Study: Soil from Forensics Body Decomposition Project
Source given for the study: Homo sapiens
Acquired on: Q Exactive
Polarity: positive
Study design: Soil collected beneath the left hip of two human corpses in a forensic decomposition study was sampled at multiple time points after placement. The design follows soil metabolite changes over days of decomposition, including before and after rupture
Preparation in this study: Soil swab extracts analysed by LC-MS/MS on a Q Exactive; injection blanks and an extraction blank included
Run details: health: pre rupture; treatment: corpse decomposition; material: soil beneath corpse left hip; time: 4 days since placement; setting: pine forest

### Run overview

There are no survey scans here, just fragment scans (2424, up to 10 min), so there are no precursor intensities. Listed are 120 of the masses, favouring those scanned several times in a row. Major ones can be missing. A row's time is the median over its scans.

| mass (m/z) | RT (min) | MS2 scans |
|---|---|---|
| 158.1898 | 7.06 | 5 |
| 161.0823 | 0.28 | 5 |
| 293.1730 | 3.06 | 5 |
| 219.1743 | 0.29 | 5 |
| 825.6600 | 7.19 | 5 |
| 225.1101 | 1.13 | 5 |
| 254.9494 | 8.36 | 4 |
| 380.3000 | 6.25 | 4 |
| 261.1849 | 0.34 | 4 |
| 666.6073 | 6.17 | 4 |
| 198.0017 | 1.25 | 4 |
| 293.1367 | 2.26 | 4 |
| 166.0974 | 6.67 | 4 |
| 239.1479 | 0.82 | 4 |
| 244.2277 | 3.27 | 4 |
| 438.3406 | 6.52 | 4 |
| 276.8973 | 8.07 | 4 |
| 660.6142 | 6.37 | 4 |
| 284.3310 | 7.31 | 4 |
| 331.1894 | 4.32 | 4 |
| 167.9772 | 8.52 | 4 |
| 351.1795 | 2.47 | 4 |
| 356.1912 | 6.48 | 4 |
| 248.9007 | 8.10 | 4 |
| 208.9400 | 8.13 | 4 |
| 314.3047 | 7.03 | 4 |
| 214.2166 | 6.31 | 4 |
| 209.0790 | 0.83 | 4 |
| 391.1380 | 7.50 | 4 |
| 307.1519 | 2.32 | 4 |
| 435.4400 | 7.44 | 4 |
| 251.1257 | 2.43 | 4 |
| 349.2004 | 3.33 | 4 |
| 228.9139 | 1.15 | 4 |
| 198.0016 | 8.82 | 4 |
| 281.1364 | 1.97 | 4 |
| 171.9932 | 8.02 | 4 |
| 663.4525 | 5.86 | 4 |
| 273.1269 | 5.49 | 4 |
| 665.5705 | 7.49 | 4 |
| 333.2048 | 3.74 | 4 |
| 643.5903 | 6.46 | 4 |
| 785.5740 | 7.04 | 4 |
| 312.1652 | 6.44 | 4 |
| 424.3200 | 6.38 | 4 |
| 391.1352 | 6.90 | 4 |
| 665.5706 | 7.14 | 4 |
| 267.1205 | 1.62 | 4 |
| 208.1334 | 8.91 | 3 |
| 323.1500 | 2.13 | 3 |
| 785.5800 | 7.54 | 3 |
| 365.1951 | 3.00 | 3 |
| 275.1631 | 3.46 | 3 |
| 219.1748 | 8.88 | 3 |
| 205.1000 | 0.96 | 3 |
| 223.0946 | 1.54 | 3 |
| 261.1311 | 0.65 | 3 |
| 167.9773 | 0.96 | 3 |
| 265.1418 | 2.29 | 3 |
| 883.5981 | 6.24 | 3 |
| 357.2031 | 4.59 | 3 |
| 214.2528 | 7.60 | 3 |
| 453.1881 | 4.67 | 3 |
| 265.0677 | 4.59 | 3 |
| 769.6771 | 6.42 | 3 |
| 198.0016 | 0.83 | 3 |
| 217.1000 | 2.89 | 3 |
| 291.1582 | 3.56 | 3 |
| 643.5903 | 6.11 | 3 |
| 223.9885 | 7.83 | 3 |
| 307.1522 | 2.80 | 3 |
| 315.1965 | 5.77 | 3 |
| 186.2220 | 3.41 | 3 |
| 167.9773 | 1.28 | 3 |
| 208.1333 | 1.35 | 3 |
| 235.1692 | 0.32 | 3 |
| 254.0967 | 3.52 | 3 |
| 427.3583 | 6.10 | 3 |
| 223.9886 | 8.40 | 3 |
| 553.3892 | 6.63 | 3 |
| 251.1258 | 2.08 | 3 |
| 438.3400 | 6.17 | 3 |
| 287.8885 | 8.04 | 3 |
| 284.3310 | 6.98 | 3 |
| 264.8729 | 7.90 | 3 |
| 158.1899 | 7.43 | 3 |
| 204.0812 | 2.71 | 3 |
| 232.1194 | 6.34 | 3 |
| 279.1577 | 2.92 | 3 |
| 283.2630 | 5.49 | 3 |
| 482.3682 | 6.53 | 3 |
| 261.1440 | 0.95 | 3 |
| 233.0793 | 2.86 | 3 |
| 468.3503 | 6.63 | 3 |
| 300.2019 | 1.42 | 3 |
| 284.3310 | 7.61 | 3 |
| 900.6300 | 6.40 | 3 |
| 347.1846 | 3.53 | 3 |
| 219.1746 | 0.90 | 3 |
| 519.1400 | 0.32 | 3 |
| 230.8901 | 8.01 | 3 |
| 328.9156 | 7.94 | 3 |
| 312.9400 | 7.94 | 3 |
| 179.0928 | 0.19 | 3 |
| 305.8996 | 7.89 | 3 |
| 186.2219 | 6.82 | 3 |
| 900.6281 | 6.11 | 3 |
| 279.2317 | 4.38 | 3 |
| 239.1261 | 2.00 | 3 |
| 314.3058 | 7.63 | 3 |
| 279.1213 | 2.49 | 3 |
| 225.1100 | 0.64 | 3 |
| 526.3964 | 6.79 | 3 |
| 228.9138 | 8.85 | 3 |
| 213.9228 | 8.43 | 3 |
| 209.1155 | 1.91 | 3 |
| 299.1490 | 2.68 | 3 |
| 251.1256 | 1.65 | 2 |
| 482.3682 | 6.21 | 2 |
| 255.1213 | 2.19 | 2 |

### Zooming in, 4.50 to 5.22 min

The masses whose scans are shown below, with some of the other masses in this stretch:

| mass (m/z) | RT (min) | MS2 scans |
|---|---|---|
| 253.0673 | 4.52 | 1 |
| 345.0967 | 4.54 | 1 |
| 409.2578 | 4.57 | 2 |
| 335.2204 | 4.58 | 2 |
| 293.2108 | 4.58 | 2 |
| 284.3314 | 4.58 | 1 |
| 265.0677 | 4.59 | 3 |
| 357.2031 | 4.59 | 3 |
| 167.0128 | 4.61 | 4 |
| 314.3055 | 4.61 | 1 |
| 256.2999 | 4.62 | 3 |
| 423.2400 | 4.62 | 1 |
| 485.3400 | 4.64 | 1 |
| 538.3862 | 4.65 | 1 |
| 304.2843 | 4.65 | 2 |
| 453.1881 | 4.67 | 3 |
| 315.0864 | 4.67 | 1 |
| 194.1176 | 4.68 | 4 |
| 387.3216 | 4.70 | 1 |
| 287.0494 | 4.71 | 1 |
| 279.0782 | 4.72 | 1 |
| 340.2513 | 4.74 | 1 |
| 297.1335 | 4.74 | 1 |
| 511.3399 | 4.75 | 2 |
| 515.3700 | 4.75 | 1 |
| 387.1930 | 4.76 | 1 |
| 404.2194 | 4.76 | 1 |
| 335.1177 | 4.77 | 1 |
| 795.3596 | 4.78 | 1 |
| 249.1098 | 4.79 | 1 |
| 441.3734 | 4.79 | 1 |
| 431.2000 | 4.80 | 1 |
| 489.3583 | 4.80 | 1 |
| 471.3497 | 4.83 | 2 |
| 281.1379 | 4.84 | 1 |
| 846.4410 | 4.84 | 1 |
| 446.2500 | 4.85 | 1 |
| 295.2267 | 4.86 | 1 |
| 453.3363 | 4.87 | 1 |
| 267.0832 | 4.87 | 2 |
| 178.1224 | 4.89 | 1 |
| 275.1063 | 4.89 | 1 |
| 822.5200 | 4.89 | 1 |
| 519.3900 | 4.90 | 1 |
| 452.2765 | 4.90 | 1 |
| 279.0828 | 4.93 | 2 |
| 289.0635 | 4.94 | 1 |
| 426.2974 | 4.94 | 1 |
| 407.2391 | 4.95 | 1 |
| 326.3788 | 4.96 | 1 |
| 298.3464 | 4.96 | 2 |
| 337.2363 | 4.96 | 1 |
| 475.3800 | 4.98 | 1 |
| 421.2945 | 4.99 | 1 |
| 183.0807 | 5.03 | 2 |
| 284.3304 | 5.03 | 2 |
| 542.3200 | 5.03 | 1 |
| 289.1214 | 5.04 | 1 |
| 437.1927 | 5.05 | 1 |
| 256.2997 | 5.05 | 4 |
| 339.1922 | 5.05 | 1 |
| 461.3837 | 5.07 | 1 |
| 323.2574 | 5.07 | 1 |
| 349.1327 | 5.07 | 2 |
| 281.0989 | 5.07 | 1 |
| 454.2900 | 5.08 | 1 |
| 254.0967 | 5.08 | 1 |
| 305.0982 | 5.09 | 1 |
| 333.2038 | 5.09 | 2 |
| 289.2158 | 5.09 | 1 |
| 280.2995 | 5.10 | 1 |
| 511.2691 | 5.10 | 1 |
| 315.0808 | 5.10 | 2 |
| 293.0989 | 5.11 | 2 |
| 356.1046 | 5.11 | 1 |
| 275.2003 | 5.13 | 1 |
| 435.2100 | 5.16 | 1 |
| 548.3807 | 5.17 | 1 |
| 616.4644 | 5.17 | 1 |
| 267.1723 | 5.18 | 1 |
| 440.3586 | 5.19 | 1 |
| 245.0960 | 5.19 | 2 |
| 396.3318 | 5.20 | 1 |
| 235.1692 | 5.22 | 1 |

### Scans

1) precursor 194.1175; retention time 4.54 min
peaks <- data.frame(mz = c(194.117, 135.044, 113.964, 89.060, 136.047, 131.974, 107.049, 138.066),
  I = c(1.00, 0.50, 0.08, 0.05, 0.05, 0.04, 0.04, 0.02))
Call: The ion is C11H16NO2+. Estimated probability 0.99.
Annotated peaks: 107.049 C7H7O+ loss of C4H9NO; 135.044 C8H7O2+ loss of C3H9N; 194.117 precursor

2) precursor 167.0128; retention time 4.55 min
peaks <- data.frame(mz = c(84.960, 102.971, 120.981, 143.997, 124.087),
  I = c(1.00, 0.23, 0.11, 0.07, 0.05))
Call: Likely calcium adduct ion: CaC5H7N2O2+. Estimated probability 0.89.

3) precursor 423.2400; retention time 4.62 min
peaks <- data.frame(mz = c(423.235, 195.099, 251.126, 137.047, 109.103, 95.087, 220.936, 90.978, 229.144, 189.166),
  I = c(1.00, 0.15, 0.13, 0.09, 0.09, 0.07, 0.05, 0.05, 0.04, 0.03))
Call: Fragments with one fitting formula: 95.087 C7H11+.

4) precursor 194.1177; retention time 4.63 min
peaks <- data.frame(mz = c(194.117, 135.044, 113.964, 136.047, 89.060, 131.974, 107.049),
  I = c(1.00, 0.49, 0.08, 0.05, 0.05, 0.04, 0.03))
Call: The ion is C11H16NO2+. Estimated probability 0.99.
Annotated peaks: 107.049 C7H7O+ loss of C4H9NO; 135.044 C8H7O2+ loss of C3H9N; 194.117 precursor

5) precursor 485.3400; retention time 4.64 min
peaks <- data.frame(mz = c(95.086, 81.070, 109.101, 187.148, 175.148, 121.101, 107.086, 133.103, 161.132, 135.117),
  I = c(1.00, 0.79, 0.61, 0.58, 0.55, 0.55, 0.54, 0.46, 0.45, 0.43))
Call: Fragments with one fitting formula: 161.132 C12H17+, 135.117 C10H15+, 121.101 C9H13+, 109.101 C8H13+, 107.086 C8H11+, 95.086 C7H11+, 81.070 C6H9+.

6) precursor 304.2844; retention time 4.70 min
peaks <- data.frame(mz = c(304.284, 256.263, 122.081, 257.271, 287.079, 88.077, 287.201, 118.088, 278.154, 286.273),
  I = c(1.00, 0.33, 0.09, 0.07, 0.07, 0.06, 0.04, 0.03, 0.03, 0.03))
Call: The ion is C17H38NO3+. Estimated probability 0.91.
Annotated peaks: 122.081 C4H12NO3+; 256.263 C16H34NO+ loss of CH4O2; 286.273 C17H36NO2+ loss of H2O; 304.284 precursor

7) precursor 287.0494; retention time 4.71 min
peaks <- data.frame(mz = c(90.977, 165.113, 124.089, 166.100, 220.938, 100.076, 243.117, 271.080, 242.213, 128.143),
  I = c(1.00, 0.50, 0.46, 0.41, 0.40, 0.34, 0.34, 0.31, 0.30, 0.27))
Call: Not annotated.

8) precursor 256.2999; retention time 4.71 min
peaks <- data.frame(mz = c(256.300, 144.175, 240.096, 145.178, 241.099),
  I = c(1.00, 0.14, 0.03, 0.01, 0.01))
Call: The ion is C17H38N+. Estimated probability 0.98.
Annotated peaks: 144.175 C9H22N+; 256.300 precursor

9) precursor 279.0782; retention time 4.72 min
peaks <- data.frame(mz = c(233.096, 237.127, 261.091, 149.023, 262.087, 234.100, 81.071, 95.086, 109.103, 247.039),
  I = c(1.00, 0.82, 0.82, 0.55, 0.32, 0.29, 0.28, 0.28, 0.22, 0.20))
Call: Fragments with one fitting formula: 95.086 C7H11+, 81.071 C6H9+.

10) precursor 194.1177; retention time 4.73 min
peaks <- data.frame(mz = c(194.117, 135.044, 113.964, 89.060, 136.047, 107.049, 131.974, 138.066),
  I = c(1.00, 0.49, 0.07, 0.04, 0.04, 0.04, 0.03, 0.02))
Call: The ion is C11H16NO2+. Estimated probability 0.99.
Annotated peaks: 107.049 C7H7O+ loss of C4H9NO; 135.044 C8H7O2+ loss of C3H9N; 194.117 precursor

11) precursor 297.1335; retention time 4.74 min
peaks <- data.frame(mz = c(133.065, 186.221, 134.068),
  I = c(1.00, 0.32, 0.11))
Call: Likely formula C15H20O6 ([M+H]+, ion C15H21O6+). Estimated probability 0.91.
Annotated peaks: 133.065 C9H9O+

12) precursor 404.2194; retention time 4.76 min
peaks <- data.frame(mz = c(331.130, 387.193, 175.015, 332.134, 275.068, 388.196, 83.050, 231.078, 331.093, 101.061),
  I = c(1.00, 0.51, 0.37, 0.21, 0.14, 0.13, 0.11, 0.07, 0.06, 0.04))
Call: Reads as metal adduct ion. Estimated probability 0.57.

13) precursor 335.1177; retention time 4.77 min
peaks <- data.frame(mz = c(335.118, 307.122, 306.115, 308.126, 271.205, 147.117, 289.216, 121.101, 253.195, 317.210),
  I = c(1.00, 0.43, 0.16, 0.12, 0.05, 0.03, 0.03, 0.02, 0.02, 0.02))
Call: Losses from the precursor: CO to 307.122. Fragments with one fitting formula: 147.117 C11H15+, 121.101 C9H13+. Tentative formulas, best first: C15H19N4O3S+ 0.14.

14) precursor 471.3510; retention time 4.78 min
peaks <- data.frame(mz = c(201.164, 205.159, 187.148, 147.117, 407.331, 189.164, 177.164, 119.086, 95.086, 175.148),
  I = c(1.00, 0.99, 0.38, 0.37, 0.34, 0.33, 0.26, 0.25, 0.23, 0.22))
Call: The ion is C30H47O4+. Estimated probability 1.00.
Annotated peaks: 95.086 C7H11+; 119.086 C9H11+; 147.117 C11H15+; 175.148 C13H19+; 177.164 C13H21+; 187.148 C14H19+; 189.164 C14H21+; 201.164 C15H21+; 205.159 C14H21O+; 407.331 C29H43O+ loss of CH2O2 + H2O

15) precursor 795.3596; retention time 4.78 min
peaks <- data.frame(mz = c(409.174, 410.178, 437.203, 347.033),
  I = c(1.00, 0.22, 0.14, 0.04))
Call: Tentative composition C36H57O19+. The selected precursor is its M+2 isotope peak. Estimated probability 0.53.

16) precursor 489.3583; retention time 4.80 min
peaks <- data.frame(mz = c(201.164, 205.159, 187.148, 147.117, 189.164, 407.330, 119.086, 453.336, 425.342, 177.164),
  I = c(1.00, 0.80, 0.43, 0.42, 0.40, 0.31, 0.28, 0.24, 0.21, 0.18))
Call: Level 2: euscaphic acid | C30H48O5 | [M+H]+ | CC1CCC2(C(=O)O)CCC3(C)C(=CCC4C5(C)CC(O)C(O)C(C)(C)C5CCC43C)C2C1(C)O The isomer arjunic acid (CC1(C)CCC2(C(=O)O)CCC3(C)C(=CCC4C5(C)CC(O)C(O)C(C)(C)C5CCC43C)C2C1O) fits about as well.
Annotated peaks: 119.086 C9H11+; 147.117 C11H15+; 177.164 C13H21+; 187.148 C14H19+; 189.164 C14H21+; 201.164 C15H21+; 205.159 C14H21O+; 407.330 C29H43O+; 425.342 C29H45O2+ loss of CH2O2 + H2O

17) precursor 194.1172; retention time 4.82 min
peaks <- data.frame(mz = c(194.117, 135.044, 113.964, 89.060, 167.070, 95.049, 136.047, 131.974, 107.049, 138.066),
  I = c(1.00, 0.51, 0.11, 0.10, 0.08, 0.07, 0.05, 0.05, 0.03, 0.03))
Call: The ion is C11H16NO2+. Estimated probability 0.99.
Annotated peaks: 95.049 C6H7O+ loss of C5H9NO; 107.049 C7H7O+ loss of C4H9NO; 135.044 C8H7O2+ loss of C3H9N; 194.117 precursor

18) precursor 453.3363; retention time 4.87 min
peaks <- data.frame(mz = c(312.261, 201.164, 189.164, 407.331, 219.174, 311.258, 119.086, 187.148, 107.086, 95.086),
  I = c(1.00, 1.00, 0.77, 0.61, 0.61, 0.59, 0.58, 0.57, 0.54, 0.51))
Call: Appears at about the same time as scan 16, and together they fit one molecule, C30H48O5, as [M+H]+ there and [M+H-2H2O]+ here. So this ion is probably C30H45O3+.
Annotated peaks: 95.086 C7H11+; 107.086 C8H11+; 119.086 C9H11+; 187.148 C14H19+; 189.164 C14H21+; 201.164 C15H21+; 219.174 C15H23O+; 311.258 C19H35O3+; 407.331 C29H43O+ loss of CH2O2

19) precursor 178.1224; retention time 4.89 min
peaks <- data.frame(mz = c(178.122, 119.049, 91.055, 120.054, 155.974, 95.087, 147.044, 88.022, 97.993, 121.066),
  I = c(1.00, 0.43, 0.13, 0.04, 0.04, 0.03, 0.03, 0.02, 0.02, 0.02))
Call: The ion is C11H16NO+. Estimated probability 1.00.
Annotated peaks: 91.055 C7H7+ loss of C4H9NO; 119.049 C8H7O+ loss of C3H9N; 178.122 precursor

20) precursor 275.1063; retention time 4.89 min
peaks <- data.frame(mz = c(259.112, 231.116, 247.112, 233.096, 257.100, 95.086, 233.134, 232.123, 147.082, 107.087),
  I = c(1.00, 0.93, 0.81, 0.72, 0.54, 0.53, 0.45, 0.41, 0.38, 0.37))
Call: Losses from the precursor: CO to 247.112, C2H2O to 233.096, CO2 to 231.116. Fragments with one fitting formula: 95.086 C7H11+.

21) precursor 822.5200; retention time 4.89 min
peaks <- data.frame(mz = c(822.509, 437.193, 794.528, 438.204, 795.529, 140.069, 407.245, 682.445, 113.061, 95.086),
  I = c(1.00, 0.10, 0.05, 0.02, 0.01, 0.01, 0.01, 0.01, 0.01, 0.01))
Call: Losses from the precursor: CO to 794.528. Fragments with one fitting formula: 113.061 C6H9O2+, 95.086 C7H11+.

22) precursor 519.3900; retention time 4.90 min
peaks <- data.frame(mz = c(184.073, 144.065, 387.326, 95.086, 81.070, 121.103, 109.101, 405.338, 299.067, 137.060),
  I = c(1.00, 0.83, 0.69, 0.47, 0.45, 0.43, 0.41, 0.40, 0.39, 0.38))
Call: Fragments with one fitting formula: 144.065 C6H10NO3+, 109.101 C8H13+, 95.086 C7H11+, 81.070 C6H9+.

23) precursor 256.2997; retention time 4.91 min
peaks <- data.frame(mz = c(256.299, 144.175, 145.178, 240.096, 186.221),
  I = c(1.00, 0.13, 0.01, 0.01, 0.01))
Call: The ion is C17H38N+. Estimated probability 1.00.
Annotated peaks: 144.175 C9H22N+; 186.221 C12H28N+ loss of C5H10; 256.299 precursor

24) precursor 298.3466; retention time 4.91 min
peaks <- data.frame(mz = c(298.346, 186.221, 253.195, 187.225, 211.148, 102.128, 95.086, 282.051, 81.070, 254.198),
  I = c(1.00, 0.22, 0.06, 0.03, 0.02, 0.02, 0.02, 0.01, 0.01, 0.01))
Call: The ion is C20H44N+. Estimated probability 0.92.
Annotated peaks: 102.128 C6H16N+; 186.221 C12H28N+; 298.346 precursor

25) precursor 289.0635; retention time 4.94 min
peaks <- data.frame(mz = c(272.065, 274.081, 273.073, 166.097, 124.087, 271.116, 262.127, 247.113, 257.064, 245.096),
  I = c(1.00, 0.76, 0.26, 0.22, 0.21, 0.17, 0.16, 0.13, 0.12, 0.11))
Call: Unassigned.

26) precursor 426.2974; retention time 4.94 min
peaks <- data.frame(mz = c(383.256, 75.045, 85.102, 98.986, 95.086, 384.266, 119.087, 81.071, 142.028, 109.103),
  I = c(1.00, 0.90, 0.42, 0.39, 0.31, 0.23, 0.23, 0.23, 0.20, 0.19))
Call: Probably LPE O-15:0, C20H44NO6P, as [M+H]+. Estimated probability 0.84.
Annotated peaks: 75.045 C3H7O2+; 81.071 C6H9+; 85.102 C6H13+; 95.086 C7H11+; 383.256 C18H40O6P+ loss of C2H5N

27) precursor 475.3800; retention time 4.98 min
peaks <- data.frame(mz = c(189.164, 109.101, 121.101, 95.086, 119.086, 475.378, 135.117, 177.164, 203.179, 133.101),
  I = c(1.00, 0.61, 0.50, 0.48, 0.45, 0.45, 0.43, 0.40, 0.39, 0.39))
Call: Tentative composition C30H51O4+. Estimated probability 0.70.
Annotated peaks: 95.086 C7H11+; 109.101 C8H13+; 119.086 C9H11+; 121.101 C9H13+; 133.101 C10H13+; 135.117 C10H15+; 177.164 C13H21+; 189.164 C14H21+; 203.179 C15H23+; 475.378 precursor

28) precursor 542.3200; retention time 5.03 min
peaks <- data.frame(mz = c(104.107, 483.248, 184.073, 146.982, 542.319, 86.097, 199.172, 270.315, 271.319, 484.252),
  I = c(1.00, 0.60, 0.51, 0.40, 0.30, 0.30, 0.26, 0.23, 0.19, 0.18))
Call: Tentatively the lipid LPC 18:2 (C26H50NO7P, [M+Na]+). Estimated probability 0.67.
Annotated peaks: 86.097 C5H12N+; 104.107 C5H14NO+; 146.982 C2H5NaO4P+; 270.315 C18H40N+; 483.248 C23H41NaO7P+ loss of C3H9N; 542.319 precursor

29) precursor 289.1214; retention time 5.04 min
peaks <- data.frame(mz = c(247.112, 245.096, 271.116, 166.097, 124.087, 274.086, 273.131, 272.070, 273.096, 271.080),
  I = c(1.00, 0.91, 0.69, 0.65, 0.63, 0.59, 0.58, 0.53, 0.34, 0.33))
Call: Losses from the precursor: C2H2O to 247.112.

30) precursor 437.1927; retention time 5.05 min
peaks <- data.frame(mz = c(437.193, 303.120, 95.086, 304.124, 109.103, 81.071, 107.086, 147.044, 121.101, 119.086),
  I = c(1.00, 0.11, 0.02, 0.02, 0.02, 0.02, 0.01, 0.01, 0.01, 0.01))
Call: Tentative composition C24H30NaO6+. This scan alone may not settle the call. Estimated probability 0.78.
Annotated peaks: 81.071 C6H9+; 95.086 C7H11+; 107.086 C8H11+; 119.086 C9H11+; 121.101 C9H13+; 147.044 C9H7O2+; 303.120 C15H20NaO5+; 437.193 precursor

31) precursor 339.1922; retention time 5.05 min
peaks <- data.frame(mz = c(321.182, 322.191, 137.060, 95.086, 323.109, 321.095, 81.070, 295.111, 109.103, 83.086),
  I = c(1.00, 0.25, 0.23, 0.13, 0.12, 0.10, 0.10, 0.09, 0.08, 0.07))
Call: Likely formula C20H28O3 ([M+Na]+, ion C20H28NaO3+). Estimated probability 0.71. Class: Prenol lipids. This ion alone may not settle the call.
Annotated peaks: 81.070 C6H9+; 83.086 C6H11+; 95.086 C7H11+; 137.060 C8H9O2+; 321.182 C20H26NaO2+ loss of H2O; 322.191 C20H27NaO2+•

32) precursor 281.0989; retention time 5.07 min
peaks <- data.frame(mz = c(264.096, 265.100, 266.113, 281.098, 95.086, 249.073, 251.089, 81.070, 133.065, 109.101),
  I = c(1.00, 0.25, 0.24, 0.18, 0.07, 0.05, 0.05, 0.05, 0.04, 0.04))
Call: Fragments with one fitting formula: 95.086 C7H11+, 81.070 C6H9+. Tentative formulas, best first: C18H17OS+ 0.10.

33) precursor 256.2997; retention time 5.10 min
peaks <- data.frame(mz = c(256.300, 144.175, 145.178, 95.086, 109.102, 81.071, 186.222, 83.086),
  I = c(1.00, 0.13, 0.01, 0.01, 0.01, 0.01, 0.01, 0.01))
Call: The ion is C17H38N+. Estimated probability 1.00. Class: Organonitrogen compounds.
Annotated peaks: 83.086 C6H11+; 144.175 C9H22N+; 186.222 C12H28N+ loss of C5H10; 256.300 precursor

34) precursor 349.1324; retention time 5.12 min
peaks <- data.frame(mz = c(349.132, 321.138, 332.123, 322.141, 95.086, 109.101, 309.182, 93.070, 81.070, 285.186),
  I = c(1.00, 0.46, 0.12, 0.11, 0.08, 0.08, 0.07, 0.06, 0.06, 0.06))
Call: Losses from the precursor: CO to 321.138. Fragments with one fitting formula: 109.101 C8H13+, 95.086 C7H11+, 93.070 C7H9+, 81.070 C6H9+.

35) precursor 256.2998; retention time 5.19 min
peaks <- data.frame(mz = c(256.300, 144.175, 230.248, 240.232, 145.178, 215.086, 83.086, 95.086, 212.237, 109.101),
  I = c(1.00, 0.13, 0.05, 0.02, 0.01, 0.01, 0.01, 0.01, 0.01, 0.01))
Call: The ion is C17H38N+. Estimated probability 0.97.
Annotated peaks: 83.086 C6H11+; 144.175 C9H22N+; 212.237 C14H30N+ loss of C3H8; 256.300 precursor

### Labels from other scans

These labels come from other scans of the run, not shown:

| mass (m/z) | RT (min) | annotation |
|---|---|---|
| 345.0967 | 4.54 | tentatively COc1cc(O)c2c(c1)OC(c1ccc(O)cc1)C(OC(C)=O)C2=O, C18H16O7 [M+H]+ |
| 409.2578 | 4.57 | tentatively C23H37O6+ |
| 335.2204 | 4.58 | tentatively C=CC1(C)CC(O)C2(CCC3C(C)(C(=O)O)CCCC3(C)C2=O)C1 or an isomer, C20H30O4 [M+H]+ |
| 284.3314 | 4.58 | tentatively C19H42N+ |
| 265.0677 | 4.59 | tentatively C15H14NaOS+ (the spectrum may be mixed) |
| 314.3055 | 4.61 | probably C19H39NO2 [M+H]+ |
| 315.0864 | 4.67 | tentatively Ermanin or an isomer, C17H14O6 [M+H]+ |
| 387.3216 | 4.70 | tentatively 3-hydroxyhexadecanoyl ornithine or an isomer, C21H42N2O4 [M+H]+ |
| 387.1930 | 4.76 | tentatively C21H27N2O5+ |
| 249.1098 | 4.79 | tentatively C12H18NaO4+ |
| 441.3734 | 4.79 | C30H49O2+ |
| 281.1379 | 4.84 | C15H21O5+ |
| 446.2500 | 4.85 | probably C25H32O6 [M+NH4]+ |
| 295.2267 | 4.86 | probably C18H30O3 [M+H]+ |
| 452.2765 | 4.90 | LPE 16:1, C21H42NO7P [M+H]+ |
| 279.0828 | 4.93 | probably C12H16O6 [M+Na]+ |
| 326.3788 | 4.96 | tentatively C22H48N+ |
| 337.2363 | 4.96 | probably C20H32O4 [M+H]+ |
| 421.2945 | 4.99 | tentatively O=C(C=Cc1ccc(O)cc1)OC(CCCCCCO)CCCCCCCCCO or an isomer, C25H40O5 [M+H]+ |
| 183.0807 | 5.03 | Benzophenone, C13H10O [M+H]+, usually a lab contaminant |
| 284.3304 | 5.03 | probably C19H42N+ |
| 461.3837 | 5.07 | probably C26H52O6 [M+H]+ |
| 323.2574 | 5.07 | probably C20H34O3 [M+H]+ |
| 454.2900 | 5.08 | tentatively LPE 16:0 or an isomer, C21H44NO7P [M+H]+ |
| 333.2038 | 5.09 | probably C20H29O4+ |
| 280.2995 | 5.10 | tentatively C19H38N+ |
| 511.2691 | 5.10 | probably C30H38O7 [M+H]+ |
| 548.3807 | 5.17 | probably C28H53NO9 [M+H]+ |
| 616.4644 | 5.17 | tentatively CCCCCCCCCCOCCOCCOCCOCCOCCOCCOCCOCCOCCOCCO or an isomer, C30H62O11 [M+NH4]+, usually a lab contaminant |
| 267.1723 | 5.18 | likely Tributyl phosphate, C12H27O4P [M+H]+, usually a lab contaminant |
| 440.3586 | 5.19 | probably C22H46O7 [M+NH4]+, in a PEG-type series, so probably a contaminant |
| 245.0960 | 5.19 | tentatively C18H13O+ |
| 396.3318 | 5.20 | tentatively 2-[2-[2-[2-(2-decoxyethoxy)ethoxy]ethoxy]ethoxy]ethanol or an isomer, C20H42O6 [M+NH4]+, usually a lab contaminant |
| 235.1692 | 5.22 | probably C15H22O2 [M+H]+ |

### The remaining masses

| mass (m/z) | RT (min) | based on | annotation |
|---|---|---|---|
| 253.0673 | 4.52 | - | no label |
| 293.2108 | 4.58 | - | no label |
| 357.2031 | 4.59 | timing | probably [M+Na]+ of the molecule that gives 335.2204 (C20H30O4) |
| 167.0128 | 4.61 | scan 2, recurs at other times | probably a calcium adduct ion (perhaps background, or a peak's tail) |
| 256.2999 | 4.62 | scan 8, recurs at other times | C17H38N+ (perhaps background, or a peak's tail) |
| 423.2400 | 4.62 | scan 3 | no label |
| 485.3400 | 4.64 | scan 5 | no label |
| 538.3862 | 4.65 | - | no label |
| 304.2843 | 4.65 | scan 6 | C17H38NO3+ |
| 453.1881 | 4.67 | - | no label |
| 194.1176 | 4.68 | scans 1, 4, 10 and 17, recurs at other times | C11H16NO2+ (perhaps background, or a peak's tail) |
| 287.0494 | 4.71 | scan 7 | no label |
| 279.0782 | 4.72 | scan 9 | no label |
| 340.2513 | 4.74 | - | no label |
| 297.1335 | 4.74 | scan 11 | probably C15H20O6 [M+H]+ |
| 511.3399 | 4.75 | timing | probably [M+Na]+ of the molecule that gives 489.3583 (putatively euscaphic acid or an isomer) |
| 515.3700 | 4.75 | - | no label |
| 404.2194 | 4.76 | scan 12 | probably a metal adduct ion |
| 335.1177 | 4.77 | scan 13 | no label |
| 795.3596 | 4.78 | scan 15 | perhaps an isotope peak of C36H57O19+ |
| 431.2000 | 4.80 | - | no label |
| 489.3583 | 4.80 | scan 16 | putatively euscaphic acid or an isomer, C30H48O5 [M+H]+ |
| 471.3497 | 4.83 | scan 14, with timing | probably [M+H-H2O]+ of the molecule that gives 489.3583 (putatively euscaphic acid or an isomer) |
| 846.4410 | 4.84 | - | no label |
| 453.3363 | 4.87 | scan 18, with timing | probably [M+H-2H2O]+ of the molecule that gives 489.3583 (putatively euscaphic acid or an isomer) |
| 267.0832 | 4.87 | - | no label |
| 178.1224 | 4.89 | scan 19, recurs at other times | C11H16NO+ (perhaps background, or a peak's tail) |
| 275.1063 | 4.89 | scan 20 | no label |
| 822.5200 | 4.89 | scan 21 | no label |
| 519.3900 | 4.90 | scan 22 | no label |
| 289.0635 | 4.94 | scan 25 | no label |
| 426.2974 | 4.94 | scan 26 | likely LPE O-15:0, C20H44NO6P [M+H]+ |
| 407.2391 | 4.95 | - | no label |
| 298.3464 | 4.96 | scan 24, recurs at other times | C20H44N+ (perhaps background, or a peak's tail) |
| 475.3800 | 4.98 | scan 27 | tentatively C30H51O4+ |
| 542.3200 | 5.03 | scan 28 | tentatively LPC 18:2, C26H50NO7P [M+Na]+ |
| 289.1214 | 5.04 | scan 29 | no label |
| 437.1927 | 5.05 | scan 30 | tentatively C24H30NaO6+ |
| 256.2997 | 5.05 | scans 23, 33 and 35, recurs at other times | C17H38N+ (perhaps background, or a peak's tail) |
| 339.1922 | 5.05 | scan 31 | probably C20H28O3 [M+Na]+ |
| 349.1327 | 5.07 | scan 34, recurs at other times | no label (perhaps background, or a peak's tail) |
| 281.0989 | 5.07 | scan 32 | no label |
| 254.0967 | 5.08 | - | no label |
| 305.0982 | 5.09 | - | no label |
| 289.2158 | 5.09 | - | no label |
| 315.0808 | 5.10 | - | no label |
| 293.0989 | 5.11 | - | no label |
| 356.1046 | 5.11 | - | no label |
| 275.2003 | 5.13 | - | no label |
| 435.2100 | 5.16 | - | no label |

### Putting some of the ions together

- At 4.58 min, 2 masses probably come from one molecule, tentatively C=CC1(C)CC(O)C2(CCC3C(C)(C(=O)O)CCCC3(C)C2=O)C1 or an isomer (C20H30O4): 335.2204 [M+H]+ and 357.2031 [M+Na]+.
- At 4.80 min, 4 masses probably come from one molecule, putatively euscaphic acid or an isomer (C30H48O5): 489.3583 [M+H]+, 511.3399 [M+Na]+, 471.3497 [M+H-H2O]+ and 453.3363 [M+H-2H2O]+.